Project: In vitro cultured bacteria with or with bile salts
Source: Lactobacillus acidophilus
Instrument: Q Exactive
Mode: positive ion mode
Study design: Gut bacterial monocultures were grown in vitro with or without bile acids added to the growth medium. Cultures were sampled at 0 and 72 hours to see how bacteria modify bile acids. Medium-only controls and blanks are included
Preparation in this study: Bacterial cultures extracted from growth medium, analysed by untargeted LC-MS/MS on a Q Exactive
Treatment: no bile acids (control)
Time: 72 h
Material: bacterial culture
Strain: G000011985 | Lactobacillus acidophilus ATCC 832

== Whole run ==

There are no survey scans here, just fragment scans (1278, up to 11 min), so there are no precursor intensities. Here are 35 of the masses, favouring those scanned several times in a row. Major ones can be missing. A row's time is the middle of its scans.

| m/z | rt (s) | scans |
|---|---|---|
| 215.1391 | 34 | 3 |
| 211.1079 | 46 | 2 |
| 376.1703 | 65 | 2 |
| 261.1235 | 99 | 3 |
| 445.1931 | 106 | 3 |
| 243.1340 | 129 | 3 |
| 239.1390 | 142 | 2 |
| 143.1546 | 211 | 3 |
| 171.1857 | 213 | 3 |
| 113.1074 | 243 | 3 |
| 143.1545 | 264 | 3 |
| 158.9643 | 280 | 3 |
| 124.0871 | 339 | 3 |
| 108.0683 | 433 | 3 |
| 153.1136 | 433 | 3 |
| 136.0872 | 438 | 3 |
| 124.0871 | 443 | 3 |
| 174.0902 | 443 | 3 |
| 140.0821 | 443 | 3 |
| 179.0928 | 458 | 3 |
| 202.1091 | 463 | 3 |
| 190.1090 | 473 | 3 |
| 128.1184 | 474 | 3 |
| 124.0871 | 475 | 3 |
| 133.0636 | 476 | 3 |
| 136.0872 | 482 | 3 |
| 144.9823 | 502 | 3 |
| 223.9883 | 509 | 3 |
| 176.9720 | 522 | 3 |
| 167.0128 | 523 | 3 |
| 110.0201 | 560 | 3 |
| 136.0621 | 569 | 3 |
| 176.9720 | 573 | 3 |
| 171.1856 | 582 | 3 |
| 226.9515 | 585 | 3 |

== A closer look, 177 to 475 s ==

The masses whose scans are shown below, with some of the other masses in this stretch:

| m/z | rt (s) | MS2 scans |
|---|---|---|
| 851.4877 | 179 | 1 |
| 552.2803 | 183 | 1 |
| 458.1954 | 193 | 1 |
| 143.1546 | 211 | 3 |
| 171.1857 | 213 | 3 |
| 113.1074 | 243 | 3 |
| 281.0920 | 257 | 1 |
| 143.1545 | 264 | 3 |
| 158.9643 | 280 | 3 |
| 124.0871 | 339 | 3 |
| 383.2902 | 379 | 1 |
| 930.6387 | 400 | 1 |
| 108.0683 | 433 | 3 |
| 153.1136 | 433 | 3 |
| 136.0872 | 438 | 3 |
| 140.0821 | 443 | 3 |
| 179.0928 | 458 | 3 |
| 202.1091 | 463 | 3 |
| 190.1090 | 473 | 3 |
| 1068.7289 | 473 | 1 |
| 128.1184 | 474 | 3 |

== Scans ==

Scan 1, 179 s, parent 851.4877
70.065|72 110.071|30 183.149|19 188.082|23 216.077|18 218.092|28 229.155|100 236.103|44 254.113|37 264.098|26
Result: Low-mass fragments fit 110.071 C5H8N3+, 70.065 C4H8N+. Possible markers: 110.071 (histidine immonium), 70.065 (proline immonium). No confident formula. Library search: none.

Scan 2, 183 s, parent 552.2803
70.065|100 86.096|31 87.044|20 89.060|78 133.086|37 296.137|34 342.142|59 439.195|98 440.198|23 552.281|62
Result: [M+Na]+ of C27H39N5O6; a weak lead is CCC(C)C(NC(=O)C1CCCN1C(=O)C(Cc1ccccc1)NC(=O)C1CCCN1C(=O)CN)C(=O)O or something close to it. Estimated probability 0.52.
Peaks:
70.065 C4H8N+
86.096 C5H12N+
87.044 C4H7O2+
296.137 C15H19N3NaO2+
439.195 C21H28N4NaO5+
552.281 C27H39N5NaO6+ precursor
Possible structures for C27H39N5O6 [M+Na]+ (probability):
CCC(C)C(NC(=O)C1CCCN1C(=O)C(Cc1ccccc1)NC(=O)C1CCCN1C(=O)CN)C(=O)O (14%)
CC(C)CC(NC(=O)C1CCCN1C(=O)C(Cc1ccccc1)NC(=O)C1CCCN1C(=O)CN)C(=O)O (6%)
not listed (80%)

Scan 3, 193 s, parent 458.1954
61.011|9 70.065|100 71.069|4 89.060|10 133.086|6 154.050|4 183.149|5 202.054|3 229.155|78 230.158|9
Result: Composition C20H32N3O7S+; not identified further. Estimated probability 0.99. Likely class: Carboxylic acids and derivatives.
Peaks:
61.011 C2H5S+
70.065 C4H8N+
89.060 C4H9O2+
133.086 C6H13O3+
183.149 C10H19N2O+
229.155 C11H21N2O3+

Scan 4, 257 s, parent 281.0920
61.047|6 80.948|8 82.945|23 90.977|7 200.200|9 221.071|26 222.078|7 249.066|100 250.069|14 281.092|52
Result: Precursor loses CH4O to 249.066, C2H4O2 to 221.071. Tentative formulas, best first: C16H13N2O3+, score 0.63. If right, neutral C16H12N2O3, [M+H]+. Under C16H13N2O3+: peaks explained: 249.066 C15H9N2O2+, 221.071 C14H9N2O+. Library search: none.

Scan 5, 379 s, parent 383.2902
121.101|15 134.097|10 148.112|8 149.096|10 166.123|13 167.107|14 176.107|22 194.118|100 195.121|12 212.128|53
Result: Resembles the [M+NH4]+ spectrum of nadolol (CC(C)(C)NCC(O)COc1cccc2c1CC(O)C(O)C2, m/z 327.2278); the precursor differs by +C4H8. That gives C21H35NO4 ([M+NH4]+). The scaffold is a hypothesis.
Peaks:
121.101 C9H13+
134.097 C9H12N+
148.112 C10H14N+
149.096 C10H13O+
166.123 C10H16NO+
167.107 C10H15O2+
176.107 C11H14NO+
194.118 C11H16NO2+
212.128 C11H18NO3+

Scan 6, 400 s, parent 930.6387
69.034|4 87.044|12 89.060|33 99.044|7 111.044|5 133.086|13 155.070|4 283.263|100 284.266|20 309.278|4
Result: Ion formula probably C46H92NO17+. Estimated probability 0.50.
Peaks:
69.034 C4H5O+
87.044 C4H7O2+
89.060 C4H9O2+
99.044 C5H7O2+
111.044 C6H7O2+
133.086 C6H13O3+
283.263 C18H35O2+
Possible structures for C46H88O17 [M+NH4]+ (probability):
CCCCCCCCCCCCCCCC(=O)OCCOCCOCCOCCOCCOCCOCCOCCOCCOCCOCCOCCOC(=O)CCCCC(=O)O (18%)
not listed (82%)

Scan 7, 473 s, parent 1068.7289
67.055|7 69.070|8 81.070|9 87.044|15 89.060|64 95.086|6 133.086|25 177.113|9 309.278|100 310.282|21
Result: Low-mass fragments fit 133.086 C6H13O3+, 95.086 C7H11+, 89.060 C4H9O2+, 87.044 C4H7O2+, 81.070 C6H9+, 69.070 C5H9+, 67.055 C5H7+. Possible markers: 133.086 (polyethylene glycol unit), 89.060 (polyethylene glycol unit). No confident formula. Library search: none.

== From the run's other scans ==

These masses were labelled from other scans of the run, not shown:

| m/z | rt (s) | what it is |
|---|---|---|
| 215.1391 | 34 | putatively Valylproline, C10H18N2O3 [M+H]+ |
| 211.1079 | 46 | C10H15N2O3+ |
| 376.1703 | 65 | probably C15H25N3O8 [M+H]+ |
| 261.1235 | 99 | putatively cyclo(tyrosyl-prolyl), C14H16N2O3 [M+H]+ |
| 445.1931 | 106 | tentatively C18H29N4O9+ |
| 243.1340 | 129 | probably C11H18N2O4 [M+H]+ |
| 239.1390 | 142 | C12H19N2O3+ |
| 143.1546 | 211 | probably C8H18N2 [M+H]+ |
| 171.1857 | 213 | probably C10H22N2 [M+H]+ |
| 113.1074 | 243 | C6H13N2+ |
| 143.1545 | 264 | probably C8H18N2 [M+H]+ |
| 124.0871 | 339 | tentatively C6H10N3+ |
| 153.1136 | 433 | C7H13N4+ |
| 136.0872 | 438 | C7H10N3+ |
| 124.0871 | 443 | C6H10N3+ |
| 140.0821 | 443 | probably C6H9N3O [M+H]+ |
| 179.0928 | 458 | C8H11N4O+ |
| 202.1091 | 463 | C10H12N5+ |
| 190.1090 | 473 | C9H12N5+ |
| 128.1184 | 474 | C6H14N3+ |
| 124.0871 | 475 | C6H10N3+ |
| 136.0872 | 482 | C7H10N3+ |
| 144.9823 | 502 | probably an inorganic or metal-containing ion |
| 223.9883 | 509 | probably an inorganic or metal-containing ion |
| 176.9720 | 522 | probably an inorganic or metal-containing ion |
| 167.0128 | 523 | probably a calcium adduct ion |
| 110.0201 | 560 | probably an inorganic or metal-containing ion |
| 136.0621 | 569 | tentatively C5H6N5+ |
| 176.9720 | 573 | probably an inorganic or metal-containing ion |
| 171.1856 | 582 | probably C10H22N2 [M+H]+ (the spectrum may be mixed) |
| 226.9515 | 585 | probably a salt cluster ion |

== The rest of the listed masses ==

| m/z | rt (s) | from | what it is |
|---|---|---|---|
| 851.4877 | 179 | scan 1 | unknown |
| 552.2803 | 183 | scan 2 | tentatively CCC(C)C(NC(=O)C1CCCN1C(=O)C(Cc1ccccc1)NC(=O)C1CCCN1C(=O)CN)C(=O)O or an isomer, C27H39N5O6 [M+Na]+ |
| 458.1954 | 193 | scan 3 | C20H32N3O7S+ |
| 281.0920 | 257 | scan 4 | unknown |
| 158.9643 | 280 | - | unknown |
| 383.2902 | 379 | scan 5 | probably C21H35NO4 [M+NH4]+ |
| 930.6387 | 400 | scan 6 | tentatively C46H92NO17+ |
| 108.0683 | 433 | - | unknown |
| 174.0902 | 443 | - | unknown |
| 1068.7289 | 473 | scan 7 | unknown |
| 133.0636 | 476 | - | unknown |